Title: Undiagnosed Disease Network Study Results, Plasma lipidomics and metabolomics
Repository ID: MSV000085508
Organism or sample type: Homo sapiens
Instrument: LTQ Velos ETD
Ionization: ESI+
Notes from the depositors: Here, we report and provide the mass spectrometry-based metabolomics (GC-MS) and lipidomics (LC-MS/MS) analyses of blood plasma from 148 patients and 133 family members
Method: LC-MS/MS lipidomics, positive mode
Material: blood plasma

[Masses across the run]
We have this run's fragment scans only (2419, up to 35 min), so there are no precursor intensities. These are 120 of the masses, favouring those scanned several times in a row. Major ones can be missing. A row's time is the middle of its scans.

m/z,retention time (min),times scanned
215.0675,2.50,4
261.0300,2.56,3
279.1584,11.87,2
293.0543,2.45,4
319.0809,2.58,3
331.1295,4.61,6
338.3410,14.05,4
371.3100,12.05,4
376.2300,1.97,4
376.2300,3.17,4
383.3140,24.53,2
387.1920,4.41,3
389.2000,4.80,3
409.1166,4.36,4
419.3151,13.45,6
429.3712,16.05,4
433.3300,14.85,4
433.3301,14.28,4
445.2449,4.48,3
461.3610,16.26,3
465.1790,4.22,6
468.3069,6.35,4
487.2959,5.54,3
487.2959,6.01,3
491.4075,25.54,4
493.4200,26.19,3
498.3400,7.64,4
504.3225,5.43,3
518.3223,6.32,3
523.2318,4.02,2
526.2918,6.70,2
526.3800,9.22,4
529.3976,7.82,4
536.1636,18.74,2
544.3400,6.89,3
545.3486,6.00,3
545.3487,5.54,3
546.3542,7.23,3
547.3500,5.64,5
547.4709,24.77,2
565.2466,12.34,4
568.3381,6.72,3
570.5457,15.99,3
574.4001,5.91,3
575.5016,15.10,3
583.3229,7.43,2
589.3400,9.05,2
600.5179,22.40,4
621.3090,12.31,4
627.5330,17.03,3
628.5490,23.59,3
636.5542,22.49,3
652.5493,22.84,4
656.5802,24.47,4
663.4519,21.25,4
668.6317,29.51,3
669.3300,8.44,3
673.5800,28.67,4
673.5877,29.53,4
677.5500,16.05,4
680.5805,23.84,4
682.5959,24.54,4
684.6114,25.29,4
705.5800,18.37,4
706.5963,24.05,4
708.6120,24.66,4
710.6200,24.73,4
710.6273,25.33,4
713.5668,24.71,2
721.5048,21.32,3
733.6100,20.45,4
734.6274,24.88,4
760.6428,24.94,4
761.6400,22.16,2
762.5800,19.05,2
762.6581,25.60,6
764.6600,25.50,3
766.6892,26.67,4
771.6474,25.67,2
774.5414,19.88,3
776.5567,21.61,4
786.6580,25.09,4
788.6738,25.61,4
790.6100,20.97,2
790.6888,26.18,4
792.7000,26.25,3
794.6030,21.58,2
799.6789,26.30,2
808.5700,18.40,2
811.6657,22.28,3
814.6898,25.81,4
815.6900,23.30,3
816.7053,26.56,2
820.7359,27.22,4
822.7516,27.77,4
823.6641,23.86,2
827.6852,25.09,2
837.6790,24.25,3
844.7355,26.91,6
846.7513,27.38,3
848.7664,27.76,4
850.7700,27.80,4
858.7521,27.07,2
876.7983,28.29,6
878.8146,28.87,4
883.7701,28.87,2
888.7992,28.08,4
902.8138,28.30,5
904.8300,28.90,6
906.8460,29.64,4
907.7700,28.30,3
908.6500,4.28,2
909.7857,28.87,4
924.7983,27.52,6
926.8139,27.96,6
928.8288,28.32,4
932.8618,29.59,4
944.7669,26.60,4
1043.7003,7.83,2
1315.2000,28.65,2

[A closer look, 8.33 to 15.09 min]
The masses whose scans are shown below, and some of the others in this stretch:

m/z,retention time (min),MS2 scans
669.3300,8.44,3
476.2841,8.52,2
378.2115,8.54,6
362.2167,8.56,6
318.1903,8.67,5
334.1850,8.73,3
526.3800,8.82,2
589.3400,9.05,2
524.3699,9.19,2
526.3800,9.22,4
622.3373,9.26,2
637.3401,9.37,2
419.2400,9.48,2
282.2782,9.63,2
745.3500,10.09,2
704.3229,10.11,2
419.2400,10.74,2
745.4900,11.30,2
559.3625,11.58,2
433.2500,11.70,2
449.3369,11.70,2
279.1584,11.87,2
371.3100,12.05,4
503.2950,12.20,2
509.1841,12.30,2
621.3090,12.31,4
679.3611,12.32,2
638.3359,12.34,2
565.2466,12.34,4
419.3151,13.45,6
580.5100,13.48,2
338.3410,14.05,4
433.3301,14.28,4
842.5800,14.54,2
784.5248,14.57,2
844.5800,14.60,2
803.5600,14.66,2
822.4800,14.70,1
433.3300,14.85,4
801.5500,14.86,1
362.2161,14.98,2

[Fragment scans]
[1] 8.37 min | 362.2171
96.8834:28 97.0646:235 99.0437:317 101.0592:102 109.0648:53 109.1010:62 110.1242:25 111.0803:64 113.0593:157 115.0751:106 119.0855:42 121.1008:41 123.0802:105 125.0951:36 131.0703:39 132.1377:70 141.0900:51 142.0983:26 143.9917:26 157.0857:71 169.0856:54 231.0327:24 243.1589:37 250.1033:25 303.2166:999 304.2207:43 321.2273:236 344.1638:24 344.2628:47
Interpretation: Ion C17H32NO7+, likely [M+NH4]+ of C17H28O7; structure open. A better scan would help confirm this. (p = 0.72).
Annotated peaks:
  97.0646 = C6H9O+
  99.0437 = C5H7O2+
  101.0592 = C5H9O2+
  109.0648 = C7H9O+
  109.1010 = C8H13+
  111.0803 = C7H11O+
  113.0593 = C6H9O2+
  115.0751 = C6H11O2+
  119.0855 = C9H11+
  121.1008 = C9H13+
  123.0802 = C8H11O+
  141.0900 = C8H13O2+
  157.0857 = C8H13O3+
  169.0856 = C9H13O3+
  303.2166 = C16H31O5+

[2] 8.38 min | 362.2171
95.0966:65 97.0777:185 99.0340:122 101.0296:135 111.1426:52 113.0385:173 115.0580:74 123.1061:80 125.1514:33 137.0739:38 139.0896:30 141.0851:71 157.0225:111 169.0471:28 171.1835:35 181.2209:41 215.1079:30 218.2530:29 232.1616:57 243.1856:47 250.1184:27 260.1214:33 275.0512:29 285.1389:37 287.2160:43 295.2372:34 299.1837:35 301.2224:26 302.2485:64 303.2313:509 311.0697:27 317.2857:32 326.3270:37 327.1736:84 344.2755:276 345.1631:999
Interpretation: Ion formula probably C17H32NO7+. A better scan would help confirm this.

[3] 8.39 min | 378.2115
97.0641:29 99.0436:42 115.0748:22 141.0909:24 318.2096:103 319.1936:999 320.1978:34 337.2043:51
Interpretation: Ion formula probably C17H32NO8+. This spectrum alone may not be enough to confirm it. Some main peaks are unassigned, so the spectrum may be mixed.

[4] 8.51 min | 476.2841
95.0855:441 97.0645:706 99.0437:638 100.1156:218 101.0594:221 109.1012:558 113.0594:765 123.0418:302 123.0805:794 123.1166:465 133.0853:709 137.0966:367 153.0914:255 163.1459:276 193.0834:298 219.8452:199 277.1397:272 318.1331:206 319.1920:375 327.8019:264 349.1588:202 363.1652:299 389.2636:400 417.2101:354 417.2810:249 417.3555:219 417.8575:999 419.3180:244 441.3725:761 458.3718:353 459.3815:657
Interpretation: Ion formula probably C23H42NO9+. (p = 0.52).
Annotated peaks:
  95.0855 = C7H11+
  97.0645 = C6H9O+
  99.0437 = C5H7O2+
  101.0594 = C5H9O2+
  109.1012 = C8H13+
  113.0594 = C6H9O2+
  123.0805 = C8H11O+
  123.1166 = C9H15+
  133.0853 = C6H13O3+
  137.0966 = C9H13O+
  153.0914 = C9H13O2+
  363.1652 = C16H27O9+
  417.2101 = C20H33O9+

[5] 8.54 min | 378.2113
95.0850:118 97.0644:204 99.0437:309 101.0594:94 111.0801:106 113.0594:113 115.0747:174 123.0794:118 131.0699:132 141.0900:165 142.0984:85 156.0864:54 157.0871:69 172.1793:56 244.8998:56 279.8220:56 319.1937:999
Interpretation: Ion formula probably C17H32NO8+. This spectrum alone may not be enough to confirm it. (p = 0.60).
Annotated peaks:
  95.0850 = C7H11+
  97.0644 = C6H9O+
  99.0437 = C5H7O2+
  101.0594 = C5H9O2+
  111.0801 = C7H11O+
  113.0594 = C6H9O2+
  115.0747 = C6H11O2+
  123.0794 = C8H11O+
  131.0699 = C6H11O3+
  141.0900 = C8H13O2+

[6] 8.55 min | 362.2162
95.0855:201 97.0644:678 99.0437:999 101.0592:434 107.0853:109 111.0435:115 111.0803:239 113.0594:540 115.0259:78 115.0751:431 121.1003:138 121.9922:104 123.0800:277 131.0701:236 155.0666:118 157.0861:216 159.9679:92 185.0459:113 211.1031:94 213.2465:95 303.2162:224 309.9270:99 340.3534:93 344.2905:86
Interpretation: Ion C17H32NO7+, likely [M+NH4]+ of C17H28O7; structure open. (p = 0.77).
Annotated peaks:
  95.0855 = C7H11+
  97.0644 = C6H9O+
  99.0437 = C5H7O2+
  101.0592 = C5H9O2+
  107.0853 = C8H11+
  111.0435 = C6H7O2+
  111.0803 = C7H11O+
  113.0594 = C6H9O2+
  115.0751 = C6H11O2+
  121.1003 = C9H13+
  123.0800 = C8H11O+
  131.0701 = C6H11O3+
  157.0861 = C8H13O3+
  303.2162 = C16H31O5+

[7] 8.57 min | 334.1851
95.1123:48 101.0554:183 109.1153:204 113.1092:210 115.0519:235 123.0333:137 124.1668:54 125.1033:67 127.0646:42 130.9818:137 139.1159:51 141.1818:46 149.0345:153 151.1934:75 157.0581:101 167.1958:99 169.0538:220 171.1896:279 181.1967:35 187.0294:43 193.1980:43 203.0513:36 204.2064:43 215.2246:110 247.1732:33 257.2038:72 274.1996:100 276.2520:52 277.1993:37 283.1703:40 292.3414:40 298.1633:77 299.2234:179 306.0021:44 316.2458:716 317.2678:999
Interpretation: Ion formula probably C15H28NO7+. A better scan would help confirm this.

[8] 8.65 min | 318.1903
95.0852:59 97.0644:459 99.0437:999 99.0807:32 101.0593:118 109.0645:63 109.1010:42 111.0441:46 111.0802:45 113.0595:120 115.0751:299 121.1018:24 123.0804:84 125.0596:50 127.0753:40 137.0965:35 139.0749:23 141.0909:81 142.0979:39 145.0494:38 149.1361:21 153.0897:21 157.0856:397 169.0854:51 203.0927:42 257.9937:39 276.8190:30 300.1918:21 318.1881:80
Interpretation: Ion C15H28NO6+, likely [M+NH4]+ of C15H24O6; structure open. (p = 0.87).
Annotated peaks:
  95.0852 = C7H11+
  97.0644 = C6H9O+
  99.0437 = C5H7O2+
  101.0593 = C5H9O2+
  109.0645 = C7H9O+
  109.1010 = C8H13+
  111.0441 = C6H7O2+
  111.0802 = C7H11O+
  113.0595 = C6H9O2+
  115.0751 = C6H11O2+
  123.0804 = C8H11O+
  125.0596 = C7H9O2+
  141.0909 = C8H13O2+
  157.0856 = C8H13O3+
  169.0854 = C9H13O3+
  318.1881 = C15H28NO6+ (precursor)
Possible structures for C15H24O6 [M+NH4]+ (probability):
  CC=COC1C(C2COC(C)(C)O2)OC2OC(C)(C)OC21 (0.11)
  something else (0.89)

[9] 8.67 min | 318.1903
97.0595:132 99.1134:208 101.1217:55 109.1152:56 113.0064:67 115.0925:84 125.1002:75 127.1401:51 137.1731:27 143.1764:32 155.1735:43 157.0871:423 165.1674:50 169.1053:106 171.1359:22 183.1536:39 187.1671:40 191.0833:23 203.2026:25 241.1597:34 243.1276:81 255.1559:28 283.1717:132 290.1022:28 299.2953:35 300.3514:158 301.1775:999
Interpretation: Composition C15H28NO6+; not identified further. A better scan would help confirm this. Some main peaks are unassigned, so the spectrum may be mixed.

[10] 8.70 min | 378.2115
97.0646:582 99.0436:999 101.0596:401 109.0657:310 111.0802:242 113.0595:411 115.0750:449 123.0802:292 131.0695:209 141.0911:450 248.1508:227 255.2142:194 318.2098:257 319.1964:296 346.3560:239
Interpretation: Ion formula probably C17H32NO8+. This spectrum alone may not be enough to confirm it. (p = 0.66).
Annotated peaks:
  97.0646 = C6H9O+
  99.0436 = C5H7O2+
  101.0596 = C5H9O2+
  111.0802 = C7H11O+
  113.0595 = C6H9O2+
  115.0750 = C6H11O2+
  123.0802 = C8H11O+
  131.0695 = C6H11O3+
  141.0911 = C8H13O2+

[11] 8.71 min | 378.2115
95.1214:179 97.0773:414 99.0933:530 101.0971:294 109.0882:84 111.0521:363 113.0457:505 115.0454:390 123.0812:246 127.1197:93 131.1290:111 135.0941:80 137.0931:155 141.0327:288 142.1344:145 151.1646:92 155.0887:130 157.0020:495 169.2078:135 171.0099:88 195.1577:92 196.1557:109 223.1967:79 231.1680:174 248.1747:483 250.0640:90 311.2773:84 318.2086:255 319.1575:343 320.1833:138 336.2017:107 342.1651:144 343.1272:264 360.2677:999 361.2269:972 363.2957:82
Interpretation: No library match. No confident formula. Neutral losses: C2H2O to 336.2017. Low-mass fragments fit 131.1290 C5H15N4+.

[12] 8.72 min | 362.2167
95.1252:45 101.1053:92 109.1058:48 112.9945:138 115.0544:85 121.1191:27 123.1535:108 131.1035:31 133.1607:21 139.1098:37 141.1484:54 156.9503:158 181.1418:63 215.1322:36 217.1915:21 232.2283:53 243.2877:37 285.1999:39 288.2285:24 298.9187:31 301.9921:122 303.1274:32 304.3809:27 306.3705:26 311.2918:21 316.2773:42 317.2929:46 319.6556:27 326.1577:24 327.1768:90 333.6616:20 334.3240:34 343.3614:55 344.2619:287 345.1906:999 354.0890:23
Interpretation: Ion C17H32NO7+, likely [M+NH4]+ of C17H28O7; structure open. A better scan would help confirm this. (p = 0.75).
Annotated peaks:
  115.0544 = C9H7+
  345.1906 = C17H29O7+

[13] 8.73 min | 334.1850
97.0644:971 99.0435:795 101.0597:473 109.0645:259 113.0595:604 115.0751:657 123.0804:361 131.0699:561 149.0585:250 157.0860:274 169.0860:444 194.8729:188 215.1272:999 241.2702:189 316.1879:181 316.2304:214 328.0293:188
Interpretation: Ion C15H28NO7+, likely [M+NH4]+ of C15H24O7; structure open. A better scan would help confirm this. (p = 0.75).
Annotated peaks:
  97.0644 = C6H9O+
  99.0435 = C5H7O2+
  101.0597 = C5H9O2+
  109.0645 = C7H9O+
  113.0595 = C6H9O2+
  115.0751 = C6H11O2+
  123.0804 = C8H11O+
  131.0699 = C6H11O3+
  149.0585 = C9H9O2+
  157.0860 = C8H13O3+
  169.0860 = C9H13O3+
  215.1272 = C11H19O4+

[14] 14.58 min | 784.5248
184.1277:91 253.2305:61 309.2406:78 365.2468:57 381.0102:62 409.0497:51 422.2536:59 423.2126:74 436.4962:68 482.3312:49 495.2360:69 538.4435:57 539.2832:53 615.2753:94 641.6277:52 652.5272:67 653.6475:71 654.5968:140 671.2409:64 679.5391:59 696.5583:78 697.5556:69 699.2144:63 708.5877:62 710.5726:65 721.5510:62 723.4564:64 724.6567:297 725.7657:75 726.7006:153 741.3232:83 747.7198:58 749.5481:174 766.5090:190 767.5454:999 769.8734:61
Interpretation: Ion formula probably C46H75NO7P+. A better scan would help confirm this. Some main peaks are unassigned, so the spectrum may be mixed.

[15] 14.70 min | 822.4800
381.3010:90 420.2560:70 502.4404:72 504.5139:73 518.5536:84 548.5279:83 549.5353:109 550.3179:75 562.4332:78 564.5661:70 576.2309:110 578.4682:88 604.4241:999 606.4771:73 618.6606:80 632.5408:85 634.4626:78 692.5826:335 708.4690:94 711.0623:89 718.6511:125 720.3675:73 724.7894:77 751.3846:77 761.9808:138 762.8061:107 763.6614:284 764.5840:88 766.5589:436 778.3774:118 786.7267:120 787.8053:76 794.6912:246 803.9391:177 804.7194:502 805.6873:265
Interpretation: Ion formula probably C48H69KN3O6+. This ion alone may not settle the call.

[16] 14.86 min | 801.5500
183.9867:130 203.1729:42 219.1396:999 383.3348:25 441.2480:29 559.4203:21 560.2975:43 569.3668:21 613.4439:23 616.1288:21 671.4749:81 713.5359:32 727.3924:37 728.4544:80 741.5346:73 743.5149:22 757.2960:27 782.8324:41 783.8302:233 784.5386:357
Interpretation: Ion formula probably C48H73N4O6+. A better scan would help confirm this.

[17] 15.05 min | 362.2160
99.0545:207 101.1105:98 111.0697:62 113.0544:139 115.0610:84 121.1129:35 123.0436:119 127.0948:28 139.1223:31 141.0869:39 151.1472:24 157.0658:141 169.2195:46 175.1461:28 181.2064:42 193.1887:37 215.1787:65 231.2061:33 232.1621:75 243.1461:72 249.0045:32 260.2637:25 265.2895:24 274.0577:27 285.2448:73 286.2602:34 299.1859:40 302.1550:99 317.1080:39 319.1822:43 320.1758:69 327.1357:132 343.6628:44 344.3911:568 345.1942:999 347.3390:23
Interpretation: Composition C17H32NO7+; not identified further. A better scan would help confirm this.

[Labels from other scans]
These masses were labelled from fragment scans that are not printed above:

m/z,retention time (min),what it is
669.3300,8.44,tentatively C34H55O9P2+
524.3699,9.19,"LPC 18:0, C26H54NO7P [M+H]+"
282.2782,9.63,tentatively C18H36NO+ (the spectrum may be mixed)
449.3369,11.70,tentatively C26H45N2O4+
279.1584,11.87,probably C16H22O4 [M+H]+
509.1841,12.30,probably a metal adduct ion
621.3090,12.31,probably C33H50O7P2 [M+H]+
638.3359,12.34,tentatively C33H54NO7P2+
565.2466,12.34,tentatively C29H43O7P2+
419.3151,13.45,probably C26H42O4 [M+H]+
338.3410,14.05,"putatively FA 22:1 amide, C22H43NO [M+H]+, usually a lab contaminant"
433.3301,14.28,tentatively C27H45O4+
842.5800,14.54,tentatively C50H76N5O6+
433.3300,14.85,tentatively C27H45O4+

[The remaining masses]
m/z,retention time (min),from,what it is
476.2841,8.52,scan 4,tentatively C23H42NO9+
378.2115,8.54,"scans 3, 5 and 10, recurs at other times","tentatively C17H32NO8+ (the spectrum may be mixed) (perhaps background, or a peak's tail)"
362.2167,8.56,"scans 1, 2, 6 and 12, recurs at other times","probably C17H28O7 [M+NH4]+ (perhaps background, or a peak's tail)"
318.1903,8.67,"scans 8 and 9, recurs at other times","probably C15H24O6 [M+NH4]+ (perhaps background, or a peak's tail)"
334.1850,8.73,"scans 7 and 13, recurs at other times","probably C15H24O7 [M+NH4]+ (perhaps background, or a peak's tail)"
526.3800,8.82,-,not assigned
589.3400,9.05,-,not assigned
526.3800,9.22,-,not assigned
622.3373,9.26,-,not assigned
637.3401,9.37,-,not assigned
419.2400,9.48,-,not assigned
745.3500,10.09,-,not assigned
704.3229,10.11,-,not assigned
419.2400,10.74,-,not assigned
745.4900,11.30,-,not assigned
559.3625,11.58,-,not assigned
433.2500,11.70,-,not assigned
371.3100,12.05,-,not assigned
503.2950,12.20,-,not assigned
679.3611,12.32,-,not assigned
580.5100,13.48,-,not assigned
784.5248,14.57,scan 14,tentatively C46H75NO7P+ (the spectrum may be mixed)
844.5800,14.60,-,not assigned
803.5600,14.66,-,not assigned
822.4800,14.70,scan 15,tentatively C48H69KN3O6+
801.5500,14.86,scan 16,tentatively C48H73N4O6+
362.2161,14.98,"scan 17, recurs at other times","probably C17H32NO7+ (perhaps background, or a peak's tail)"